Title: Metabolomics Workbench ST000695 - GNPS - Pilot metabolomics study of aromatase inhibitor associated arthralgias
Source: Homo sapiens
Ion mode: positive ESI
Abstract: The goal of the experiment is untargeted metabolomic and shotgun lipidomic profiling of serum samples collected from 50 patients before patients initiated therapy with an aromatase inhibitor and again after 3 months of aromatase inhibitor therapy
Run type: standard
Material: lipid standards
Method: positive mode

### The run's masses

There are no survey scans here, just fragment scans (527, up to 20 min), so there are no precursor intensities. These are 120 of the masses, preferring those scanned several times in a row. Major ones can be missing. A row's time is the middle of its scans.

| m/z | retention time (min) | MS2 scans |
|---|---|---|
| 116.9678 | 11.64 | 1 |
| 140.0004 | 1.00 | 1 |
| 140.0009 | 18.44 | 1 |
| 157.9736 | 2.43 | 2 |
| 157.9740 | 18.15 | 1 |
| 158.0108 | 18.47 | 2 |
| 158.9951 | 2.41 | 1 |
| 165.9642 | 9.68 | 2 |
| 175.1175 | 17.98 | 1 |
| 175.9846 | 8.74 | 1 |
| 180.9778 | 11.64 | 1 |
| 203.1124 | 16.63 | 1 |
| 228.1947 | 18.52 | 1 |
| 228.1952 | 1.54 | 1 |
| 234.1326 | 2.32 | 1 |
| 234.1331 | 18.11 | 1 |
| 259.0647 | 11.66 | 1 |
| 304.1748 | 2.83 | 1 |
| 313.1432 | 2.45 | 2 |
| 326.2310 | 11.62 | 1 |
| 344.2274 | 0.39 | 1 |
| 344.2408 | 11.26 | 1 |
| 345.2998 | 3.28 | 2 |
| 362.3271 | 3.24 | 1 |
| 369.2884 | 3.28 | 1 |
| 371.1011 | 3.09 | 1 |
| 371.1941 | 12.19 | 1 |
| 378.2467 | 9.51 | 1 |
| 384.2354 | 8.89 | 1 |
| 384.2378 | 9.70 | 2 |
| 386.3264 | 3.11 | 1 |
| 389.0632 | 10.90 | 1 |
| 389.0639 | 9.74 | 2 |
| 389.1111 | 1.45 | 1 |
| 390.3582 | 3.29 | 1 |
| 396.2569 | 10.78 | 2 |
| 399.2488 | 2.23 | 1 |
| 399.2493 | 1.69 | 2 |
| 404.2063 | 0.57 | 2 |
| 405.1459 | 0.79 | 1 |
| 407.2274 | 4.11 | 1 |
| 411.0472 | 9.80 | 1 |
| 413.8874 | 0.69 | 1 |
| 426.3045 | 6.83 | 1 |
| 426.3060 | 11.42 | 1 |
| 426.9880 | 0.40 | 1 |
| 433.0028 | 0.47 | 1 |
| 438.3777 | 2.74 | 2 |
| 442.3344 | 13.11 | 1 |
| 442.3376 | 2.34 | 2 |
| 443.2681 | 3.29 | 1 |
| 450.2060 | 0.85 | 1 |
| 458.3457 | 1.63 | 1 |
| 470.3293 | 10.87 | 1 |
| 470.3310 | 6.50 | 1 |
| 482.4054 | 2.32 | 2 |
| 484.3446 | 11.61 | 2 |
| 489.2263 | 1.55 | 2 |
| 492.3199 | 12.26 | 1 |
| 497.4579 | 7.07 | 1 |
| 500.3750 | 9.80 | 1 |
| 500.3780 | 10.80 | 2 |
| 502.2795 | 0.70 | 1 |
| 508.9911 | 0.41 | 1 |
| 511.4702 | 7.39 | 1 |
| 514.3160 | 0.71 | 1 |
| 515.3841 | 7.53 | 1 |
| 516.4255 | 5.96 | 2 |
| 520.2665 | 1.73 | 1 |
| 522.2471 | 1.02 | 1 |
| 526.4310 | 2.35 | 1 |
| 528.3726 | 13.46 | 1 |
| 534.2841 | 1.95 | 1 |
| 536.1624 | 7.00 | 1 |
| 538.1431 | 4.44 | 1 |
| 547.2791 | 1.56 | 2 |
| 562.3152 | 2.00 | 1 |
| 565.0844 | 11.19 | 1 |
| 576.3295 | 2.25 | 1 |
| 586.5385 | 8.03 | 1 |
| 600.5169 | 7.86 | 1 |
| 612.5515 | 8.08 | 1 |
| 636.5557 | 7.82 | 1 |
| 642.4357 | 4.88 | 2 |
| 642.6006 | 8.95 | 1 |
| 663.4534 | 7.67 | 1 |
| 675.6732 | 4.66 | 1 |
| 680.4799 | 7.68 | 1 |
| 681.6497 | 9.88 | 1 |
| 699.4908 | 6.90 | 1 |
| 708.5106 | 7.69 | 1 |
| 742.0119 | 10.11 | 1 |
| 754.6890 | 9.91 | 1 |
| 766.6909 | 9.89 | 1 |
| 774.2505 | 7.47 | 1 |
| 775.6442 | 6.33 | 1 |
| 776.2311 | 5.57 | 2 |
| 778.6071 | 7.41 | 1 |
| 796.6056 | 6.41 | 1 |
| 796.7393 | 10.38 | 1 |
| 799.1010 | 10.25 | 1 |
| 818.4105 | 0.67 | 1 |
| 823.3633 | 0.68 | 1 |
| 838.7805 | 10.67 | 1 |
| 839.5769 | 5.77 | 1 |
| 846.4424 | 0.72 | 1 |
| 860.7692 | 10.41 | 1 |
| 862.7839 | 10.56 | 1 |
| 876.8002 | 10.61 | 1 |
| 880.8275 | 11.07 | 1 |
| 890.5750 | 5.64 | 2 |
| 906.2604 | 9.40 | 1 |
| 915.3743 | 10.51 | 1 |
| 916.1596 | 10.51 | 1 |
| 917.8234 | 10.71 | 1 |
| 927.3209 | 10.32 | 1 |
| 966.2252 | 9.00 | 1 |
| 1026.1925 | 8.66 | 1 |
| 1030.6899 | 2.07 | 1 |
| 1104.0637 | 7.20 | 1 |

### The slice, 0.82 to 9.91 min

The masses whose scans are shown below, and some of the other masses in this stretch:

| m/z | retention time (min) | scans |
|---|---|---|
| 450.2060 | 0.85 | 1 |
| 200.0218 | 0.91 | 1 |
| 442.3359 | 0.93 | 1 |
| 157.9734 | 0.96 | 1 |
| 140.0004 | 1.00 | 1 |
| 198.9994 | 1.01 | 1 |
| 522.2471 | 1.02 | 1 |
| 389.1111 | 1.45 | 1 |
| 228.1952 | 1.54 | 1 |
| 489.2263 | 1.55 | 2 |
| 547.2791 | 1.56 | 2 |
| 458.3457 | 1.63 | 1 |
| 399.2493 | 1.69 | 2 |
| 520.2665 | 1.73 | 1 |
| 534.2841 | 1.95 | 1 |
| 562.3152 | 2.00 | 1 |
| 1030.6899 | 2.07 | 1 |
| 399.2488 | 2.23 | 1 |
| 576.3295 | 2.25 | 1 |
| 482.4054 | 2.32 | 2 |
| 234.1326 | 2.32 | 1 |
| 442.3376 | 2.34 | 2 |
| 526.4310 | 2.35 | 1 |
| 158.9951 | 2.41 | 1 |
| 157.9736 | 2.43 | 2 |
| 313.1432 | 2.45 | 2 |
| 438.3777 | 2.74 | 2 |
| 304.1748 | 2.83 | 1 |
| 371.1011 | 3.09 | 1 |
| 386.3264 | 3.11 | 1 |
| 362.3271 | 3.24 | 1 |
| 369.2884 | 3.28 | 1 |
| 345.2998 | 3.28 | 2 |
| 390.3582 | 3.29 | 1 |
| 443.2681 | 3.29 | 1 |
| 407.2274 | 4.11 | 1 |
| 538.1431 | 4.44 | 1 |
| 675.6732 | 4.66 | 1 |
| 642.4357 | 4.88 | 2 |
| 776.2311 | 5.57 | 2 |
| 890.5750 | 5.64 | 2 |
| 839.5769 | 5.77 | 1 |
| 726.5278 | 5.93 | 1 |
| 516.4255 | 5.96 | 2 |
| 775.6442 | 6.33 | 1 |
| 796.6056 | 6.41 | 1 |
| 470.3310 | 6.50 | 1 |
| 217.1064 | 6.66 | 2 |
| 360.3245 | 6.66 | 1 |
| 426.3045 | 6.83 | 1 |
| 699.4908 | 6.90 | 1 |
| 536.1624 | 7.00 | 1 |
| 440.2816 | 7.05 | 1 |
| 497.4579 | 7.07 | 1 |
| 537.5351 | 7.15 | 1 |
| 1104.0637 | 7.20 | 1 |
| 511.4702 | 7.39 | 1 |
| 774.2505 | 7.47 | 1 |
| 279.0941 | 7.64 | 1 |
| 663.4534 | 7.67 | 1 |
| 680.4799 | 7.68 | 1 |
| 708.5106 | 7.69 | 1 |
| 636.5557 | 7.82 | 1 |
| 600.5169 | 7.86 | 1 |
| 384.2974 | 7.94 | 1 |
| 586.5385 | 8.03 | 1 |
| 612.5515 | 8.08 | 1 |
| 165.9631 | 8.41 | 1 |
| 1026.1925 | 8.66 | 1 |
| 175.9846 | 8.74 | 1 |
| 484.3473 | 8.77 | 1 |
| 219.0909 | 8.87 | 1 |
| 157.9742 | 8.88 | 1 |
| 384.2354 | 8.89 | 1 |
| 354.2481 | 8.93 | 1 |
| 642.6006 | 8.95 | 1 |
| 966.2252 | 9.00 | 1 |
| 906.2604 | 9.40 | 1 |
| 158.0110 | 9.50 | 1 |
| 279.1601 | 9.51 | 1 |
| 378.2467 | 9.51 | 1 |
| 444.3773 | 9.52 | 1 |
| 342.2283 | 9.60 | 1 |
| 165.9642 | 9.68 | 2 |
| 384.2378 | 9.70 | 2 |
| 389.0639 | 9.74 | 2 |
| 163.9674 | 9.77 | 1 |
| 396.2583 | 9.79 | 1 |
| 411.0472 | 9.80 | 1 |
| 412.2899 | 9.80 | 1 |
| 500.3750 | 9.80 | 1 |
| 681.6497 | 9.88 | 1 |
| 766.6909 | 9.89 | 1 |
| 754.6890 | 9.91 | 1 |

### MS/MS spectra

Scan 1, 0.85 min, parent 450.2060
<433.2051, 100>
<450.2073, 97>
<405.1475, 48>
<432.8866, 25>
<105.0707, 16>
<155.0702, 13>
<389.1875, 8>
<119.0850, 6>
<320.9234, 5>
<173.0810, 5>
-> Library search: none. No formula scored well. Precursor loses C2H7N to 405.1475. Low-mass fragments fit 105.0707 C8H9+.

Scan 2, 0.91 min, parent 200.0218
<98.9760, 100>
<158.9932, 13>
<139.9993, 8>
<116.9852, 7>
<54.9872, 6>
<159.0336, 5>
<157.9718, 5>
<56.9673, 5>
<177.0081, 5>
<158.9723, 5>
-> Likely calcium adduct ion: CaC6H10NO4+.

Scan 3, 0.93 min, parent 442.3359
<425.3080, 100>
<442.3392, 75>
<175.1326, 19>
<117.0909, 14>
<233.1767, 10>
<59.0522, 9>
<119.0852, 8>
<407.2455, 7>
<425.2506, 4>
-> Likely PPG (7), CC(O)COC(C)COC(C)COC(C)COC(C)COC(C)COC(C)CO or a close isomer (C21H44O8, [M+NH4]+).
Possible structures for C21H44O8 [M+NH4]+ (probability):
  20% PPG (7), CC(O)COC(C)COC(C)COC(C)COC(C)COC(C)COC(C)CO
  7% CC(O)COCC(C)OCC(C)OCC(C)OCC(C)OCC(C)OCC(C)O
  6% OCCCOCCCOCCCOCCCOCCCOCCCOCCCO
  67% not listed
Peaks:
  117.0909 C6H13O2+
  119.0852 C9H11+
  175.1326 C9H19O3+
  233.1767 C12H25O4+
  425.3080 C21H45O8+ (loss of NH3)
  442.3392 precursor

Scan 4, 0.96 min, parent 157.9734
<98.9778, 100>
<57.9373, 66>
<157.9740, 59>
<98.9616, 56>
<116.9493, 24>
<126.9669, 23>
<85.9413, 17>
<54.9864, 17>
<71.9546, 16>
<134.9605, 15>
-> Likely inorganic or metal-containing ion.

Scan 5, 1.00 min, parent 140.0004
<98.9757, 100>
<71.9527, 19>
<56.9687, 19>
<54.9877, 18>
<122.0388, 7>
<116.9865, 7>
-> Likely inorganic or metal-containing ion.

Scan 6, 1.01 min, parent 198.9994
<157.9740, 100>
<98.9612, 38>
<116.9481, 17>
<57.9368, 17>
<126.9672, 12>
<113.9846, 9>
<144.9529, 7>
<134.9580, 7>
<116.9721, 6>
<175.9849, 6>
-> Likely inorganic or metal-containing ion.

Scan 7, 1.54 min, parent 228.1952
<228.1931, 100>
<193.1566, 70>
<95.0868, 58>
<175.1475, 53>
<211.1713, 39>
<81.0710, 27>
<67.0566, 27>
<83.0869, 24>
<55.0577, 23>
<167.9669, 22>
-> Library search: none. No formula scored well. Low-mass fragments fit 95.0868 C7H11+, 81.0710 C6H9+.

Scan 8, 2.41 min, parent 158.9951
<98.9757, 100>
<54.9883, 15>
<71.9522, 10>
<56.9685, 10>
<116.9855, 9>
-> Likely inorganic or metal-containing ion.

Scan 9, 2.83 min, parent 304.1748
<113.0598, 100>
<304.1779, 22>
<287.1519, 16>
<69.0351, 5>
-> Best ion formula, uncertain: C14H26NO6+. The call may need more than this one scan.
Possible structures for C14H22O6 [M+NH4]+ (probability):
  38% C=C(C)C(=O)OCCOCCOCCOC(=O)C(=C)C
  62% not listed
Peaks:
  113.0598 C6H9O2+
  304.1779 precursor

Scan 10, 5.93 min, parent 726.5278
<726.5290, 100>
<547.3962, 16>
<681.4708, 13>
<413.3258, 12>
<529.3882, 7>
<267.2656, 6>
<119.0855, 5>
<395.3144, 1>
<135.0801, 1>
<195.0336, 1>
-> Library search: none. No formula scored well. Precursor loses C2H7N to 681.4708. Low-mass fragments fit 119.0855 C9H11+.

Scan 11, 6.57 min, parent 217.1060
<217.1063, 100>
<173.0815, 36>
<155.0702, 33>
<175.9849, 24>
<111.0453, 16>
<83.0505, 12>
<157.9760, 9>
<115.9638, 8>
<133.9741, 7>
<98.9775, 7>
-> Likely Lactone G (AA-DEG), O=C1CCCCC(=O)OCCOCCO1 or a close isomer (C10H16O5, [M+H]+).
Possible structures (probability):
  34% Lactone G (AA-DEG), O=C1CCCCC(=O)OCCOCCO1 as [M+H]+
  7% bis(2-hydroxyethyl) hexanedioate, O=C(CCCCC(=O)OCCO)OCCO as [M+H-H2O]+
  59% not listed
Peaks:
  83.0505 C5H7O+
  111.0453 C6H7O2+
  155.0702 C8H11O3+ (loss of C2H6O2)
  173.0815 C8H13O4+ (loss of C2H4O)
  217.1063 precursor

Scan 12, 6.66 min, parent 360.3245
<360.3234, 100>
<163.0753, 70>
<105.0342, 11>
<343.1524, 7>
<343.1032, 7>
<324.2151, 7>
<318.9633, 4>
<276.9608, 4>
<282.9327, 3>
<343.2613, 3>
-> Best ion formula, uncertain: C22H43NNaO+. This ion alone may not settle the call.

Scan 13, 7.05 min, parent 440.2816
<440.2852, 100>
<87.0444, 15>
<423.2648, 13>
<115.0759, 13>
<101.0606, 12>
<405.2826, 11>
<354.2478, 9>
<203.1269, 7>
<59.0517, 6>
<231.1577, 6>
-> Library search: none. No formula scored well. Low-mass fragments fit 101.0606 C5H9O2+, 87.0444 C4H7O2+.

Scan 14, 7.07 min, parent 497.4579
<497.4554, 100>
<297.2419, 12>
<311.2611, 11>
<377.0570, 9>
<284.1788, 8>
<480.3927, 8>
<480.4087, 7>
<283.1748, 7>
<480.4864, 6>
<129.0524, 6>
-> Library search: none. No formula scored well.

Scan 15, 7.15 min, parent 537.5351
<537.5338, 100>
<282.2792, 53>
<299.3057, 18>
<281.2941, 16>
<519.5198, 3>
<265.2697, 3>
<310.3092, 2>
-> Likely N-[2-(hexadecanoylamino)ethyl]hexadecanamide, CCCCCCCCCCCCCCCC(=O)NCCNC(=O)CCCCCCCCCCCCCCC or a close isomer (C34H68N2O2, [M+H]+). Class: Fatty Acyls.
Peaks:
  281.2941 C18H37N2+
  282.2792 C18H36NO+
  299.3057 C18H39N2O+
  310.3092 C20H40NO+
  537.5338 precursor

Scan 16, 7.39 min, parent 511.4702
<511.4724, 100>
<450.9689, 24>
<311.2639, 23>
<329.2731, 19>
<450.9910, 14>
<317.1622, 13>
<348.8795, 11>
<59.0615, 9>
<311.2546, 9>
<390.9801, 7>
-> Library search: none. No formula scored well. Low-mass fragments fit 59.0615 C2H7N2+.

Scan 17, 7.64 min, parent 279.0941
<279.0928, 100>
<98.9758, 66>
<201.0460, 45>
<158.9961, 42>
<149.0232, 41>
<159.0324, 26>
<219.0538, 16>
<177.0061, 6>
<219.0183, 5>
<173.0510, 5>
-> Ion formula C18H16OP+; adduct and structure open. Much of the strong signal is not assigned to this ion.

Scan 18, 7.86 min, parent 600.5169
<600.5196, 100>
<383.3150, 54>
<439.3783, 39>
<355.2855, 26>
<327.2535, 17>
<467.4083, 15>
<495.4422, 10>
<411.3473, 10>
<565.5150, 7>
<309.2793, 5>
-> [M+NH4]+ of TG 32:0, C35H66O6 (rule-based lipid annotation). Sum composition; the individual chains are not resolved.
Peaks:
  309.2793 C20H37O2+
  327.2535 C19H35O4+
  355.2855 C21H39O4+
  383.3150 C23H43O4+
  411.3473 C25H47O4+
  439.3783 C27H51O4+
  467.4083 C29H55O4+
  495.4422 C31H59O4+
  600.5196 precursor

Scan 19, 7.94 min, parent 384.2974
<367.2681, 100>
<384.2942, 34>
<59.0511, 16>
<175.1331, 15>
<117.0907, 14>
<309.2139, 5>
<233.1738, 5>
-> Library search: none. No formula scored well.

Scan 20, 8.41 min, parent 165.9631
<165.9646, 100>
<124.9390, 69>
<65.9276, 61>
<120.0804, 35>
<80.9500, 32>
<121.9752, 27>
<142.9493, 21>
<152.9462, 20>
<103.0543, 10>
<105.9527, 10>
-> Likely inorganic or metal-containing ion.

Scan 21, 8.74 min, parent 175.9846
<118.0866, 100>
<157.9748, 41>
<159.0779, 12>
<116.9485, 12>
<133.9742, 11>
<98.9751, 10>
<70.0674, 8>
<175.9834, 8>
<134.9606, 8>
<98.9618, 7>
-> Likely inorganic or metal-containing ion.

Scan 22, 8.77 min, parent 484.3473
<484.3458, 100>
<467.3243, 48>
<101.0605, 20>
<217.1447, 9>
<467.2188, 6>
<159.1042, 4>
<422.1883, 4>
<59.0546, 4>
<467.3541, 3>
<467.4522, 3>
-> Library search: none. Candidate ion formulas, none certain: C23H50NO9+, score 0.57. Top candidate: [M+NH4]+ of C23H46O9. If C23H50NO9+: assigned ions: 467.3243 C23H47O9+, 217.1447 C11H21O4+, 101.0605 C5H9O2+. Precursor loses NH3 to 467.3243.

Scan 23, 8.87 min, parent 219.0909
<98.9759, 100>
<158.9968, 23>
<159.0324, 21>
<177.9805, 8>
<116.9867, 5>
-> Likely metal adduct ion.

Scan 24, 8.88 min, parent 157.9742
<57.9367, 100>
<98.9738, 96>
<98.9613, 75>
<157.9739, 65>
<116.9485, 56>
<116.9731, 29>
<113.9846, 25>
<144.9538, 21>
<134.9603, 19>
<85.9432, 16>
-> Likely inorganic or metal-containing ion.

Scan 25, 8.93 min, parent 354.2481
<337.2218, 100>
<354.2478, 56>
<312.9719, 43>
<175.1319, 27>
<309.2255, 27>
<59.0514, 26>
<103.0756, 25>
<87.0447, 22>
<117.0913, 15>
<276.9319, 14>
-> Best ion formula, uncertain: C16H36NO7+. The call may need more than this one scan.
Peaks:
  87.0447 C4H7O2+
  103.0756 C5H11O2+
  117.0913 C6H13O2+
  175.1319 C9H19O3+
  309.2255 C15H33O6+ (loss of CH3NO)
  337.2218 C16H33O7+ (loss of NH3)
  354.2478 precursor

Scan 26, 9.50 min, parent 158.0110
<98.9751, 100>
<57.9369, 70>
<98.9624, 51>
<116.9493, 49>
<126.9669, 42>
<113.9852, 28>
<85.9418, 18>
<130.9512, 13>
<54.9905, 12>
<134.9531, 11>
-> Likely inorganic or metal-containing ion.

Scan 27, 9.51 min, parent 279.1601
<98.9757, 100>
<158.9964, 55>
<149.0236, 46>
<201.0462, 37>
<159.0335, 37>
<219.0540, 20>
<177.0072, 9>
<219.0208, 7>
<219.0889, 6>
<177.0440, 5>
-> Likely calcium adduct ion: CaC10H27N2O4+.

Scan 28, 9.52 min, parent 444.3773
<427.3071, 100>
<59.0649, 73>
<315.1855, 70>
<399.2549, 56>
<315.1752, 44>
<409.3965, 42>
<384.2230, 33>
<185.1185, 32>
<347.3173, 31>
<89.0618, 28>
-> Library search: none. No formula scored well.

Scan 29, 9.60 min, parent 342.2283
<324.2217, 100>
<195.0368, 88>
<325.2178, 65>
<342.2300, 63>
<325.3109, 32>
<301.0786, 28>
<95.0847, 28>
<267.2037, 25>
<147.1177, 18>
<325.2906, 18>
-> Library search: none. No formula scored well. Low-mass fragments fit 147.1177 C11H15+.

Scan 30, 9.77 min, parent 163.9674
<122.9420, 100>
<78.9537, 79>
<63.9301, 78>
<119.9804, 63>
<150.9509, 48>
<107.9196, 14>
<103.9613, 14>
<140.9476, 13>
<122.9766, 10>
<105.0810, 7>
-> Likely inorganic or metal-containing ion.

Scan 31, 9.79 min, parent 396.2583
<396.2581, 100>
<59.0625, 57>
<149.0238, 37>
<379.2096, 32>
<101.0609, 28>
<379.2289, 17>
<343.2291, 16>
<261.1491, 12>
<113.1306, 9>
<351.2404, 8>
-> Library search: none. No formula scored well. Low-mass fragments fit 101.0609 C5H9O2+.

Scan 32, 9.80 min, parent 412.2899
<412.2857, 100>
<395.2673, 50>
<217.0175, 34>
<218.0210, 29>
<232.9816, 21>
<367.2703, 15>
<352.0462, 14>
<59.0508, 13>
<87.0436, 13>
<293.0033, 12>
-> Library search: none. No formula scored well. Precursor loses CH3NO to 367.2703. Low-mass fragments fit 87.0436 C4H7O2+.

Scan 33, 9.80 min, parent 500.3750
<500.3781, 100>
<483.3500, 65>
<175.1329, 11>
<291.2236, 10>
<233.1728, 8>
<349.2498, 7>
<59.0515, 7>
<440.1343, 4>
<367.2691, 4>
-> [M+NH4]+ of C24H50O9; a weak lead is PPG (8), CC(O)COC(C)COC(C)COC(C)COC(C)COC(C)COC(C)COC(C)CO or something close to it. Class: Organooxygen compounds.
Possible structures for C24H50O9 [M+NH4]+ (probability):
  9% PPG (8), CC(O)COC(C)COC(C)COC(C)COC(C)COC(C)COC(C)COC(C)CO
  7% CC(O)COC(C)COC(C)COC(C)COCC(C)OCC(C)OCC(C)OCC(C)O
  6% OCCCOCCCOCCCOCCCOCCCOCCCOCCCOCCCO
  78% not listed
Peaks:
  175.1329 C9H19O3+
  367.2691 C18H39O7+
  483.3500 C24H51O9+ (loss of NH3)
  500.3781 precursor

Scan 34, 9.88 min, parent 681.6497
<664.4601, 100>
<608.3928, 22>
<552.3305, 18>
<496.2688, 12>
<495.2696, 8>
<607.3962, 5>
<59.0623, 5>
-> Ion formula C42H85N2O4+; adduct and structure open. This ion alone may not settle the call. Much of the strong signal is not assigned to this ion.

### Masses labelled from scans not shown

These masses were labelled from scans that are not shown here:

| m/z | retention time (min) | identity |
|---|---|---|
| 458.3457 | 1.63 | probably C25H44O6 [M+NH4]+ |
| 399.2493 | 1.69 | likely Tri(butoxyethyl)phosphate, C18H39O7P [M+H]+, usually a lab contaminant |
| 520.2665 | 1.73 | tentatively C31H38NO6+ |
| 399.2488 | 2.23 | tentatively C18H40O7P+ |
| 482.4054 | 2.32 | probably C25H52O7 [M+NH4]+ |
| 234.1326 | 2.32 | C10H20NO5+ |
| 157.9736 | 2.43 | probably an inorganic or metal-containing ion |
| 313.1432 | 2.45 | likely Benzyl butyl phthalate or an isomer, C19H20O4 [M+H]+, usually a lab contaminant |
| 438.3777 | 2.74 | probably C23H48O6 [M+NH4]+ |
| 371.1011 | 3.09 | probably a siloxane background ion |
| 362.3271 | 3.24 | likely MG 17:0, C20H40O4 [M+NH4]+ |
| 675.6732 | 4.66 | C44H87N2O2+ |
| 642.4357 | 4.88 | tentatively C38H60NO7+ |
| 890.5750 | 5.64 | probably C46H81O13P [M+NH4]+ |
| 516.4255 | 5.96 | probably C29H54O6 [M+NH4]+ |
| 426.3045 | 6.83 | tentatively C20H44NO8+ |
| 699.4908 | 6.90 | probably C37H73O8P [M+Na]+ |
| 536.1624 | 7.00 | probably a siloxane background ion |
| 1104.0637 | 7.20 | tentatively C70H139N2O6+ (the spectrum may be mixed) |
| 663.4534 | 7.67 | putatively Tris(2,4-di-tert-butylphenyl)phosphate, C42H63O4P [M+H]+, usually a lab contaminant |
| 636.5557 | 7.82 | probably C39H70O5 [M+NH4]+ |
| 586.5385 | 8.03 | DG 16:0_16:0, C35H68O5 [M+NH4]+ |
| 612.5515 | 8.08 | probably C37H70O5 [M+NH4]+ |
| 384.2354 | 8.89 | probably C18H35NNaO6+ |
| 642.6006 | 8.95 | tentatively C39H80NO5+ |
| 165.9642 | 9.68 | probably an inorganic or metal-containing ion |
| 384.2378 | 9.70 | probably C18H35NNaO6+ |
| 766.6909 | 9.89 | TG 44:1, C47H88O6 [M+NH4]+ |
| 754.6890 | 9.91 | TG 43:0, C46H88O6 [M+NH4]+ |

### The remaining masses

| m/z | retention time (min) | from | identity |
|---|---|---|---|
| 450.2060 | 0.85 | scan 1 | unassigned |
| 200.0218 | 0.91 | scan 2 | probably a calcium adduct ion |
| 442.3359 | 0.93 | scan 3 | likely PPG (7) or an isomer, C21H44O8 [M+NH4]+, usually a lab contaminant |
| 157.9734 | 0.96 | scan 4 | probably an inorganic or metal-containing ion |
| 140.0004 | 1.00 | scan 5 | probably an inorganic or metal-containing ion |
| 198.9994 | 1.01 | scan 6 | probably an inorganic or metal-containing ion |
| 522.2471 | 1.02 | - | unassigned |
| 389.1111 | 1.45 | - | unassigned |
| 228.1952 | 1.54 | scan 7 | unassigned |
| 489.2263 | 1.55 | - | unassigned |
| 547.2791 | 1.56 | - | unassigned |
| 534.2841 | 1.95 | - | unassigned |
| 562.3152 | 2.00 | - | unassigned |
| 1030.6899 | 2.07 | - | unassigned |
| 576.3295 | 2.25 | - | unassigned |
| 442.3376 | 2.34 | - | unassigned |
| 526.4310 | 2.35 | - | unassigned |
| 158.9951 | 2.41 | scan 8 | probably an inorganic or metal-containing ion |
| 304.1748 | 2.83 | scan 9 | tentatively C14H26NO6+ |
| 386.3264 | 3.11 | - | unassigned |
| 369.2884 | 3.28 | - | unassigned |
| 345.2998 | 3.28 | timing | probably [M+H]+ of the molecule that gives 362.3271 (likely MG 17:0) |
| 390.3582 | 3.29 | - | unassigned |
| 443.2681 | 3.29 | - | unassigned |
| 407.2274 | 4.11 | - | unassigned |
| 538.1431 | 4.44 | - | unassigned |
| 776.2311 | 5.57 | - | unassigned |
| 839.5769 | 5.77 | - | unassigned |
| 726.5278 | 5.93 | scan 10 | unassigned |
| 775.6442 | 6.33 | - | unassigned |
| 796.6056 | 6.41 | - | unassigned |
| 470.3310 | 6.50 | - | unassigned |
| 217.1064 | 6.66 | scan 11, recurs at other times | likely Lactone G (AA-DEG) or an isomer, C10H16O5 [M+H]+, usually a lab contaminant (perhaps background, or a peak's tail) |
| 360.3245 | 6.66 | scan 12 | tentatively C22H43NNaO+ |
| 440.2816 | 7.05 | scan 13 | unassigned |
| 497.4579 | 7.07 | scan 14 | unassigned |
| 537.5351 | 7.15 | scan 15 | likely N-[2-(hexadecanoylamino)ethyl]hexadecanamide or an isomer, C34H68N2O2 [M+H]+, usually a lab contaminant |
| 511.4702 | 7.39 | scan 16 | unassigned |
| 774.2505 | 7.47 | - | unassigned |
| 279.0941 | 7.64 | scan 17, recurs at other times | probably C18H16OP+ (the spectrum may be mixed) (perhaps background, or a peak's tail) |
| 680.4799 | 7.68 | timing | probably [M+NH4]+ of the molecule that gives 663.4534 (putatively Tris(2,4-di-tert-butylphenyl)phosphate), usually a lab contaminant |
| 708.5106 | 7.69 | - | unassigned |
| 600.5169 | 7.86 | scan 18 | TG 32:0, C35H66O6 [M+NH4]+ |
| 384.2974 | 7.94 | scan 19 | unassigned |
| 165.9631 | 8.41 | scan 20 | probably an inorganic or metal-containing ion |
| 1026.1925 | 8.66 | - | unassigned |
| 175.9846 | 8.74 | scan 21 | probably an inorganic or metal-containing ion |
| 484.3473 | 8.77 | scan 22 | unassigned |
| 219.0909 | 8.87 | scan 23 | probably a metal adduct ion |
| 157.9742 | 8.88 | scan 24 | probably an inorganic or metal-containing ion |
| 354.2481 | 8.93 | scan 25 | tentatively C16H36NO7+ |
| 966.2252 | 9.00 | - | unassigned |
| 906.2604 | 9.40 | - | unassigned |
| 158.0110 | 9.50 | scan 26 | probably an inorganic or metal-containing ion |
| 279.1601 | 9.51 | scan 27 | probably a calcium adduct ion |
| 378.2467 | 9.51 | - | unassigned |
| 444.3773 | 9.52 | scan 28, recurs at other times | unassigned (perhaps background, or a peak's tail) |
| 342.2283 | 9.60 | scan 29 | unassigned |
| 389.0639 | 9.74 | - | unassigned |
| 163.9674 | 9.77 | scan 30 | probably an inorganic or metal-containing ion |
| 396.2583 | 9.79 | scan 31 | unassigned |
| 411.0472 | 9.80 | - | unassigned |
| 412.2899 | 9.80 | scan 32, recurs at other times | unassigned (perhaps background, or a peak's tail) |
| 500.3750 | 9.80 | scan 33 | tentatively PPG (8) or an isomer, C24H50O9 [M+NH4]+, usually a lab contaminant |
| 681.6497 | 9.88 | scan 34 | probably C42H85N2O4+ (the spectrum may be mixed) |

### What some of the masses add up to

- At 3.24 min, 2 masses probably come from one molecule, likely MG 17:0 (C20H40O4): 362.3271 [M+NH4]+ and 345.2998 [M+H]+.
- At 7.67 min, 2 masses probably come from one molecule, putatively Tris(2,4-di-tert-butylphenyl)phosphate (C42H63O4P), usually a lab contaminant: 663.4534 [M+H]+ and 680.4799 [M+NH4]+.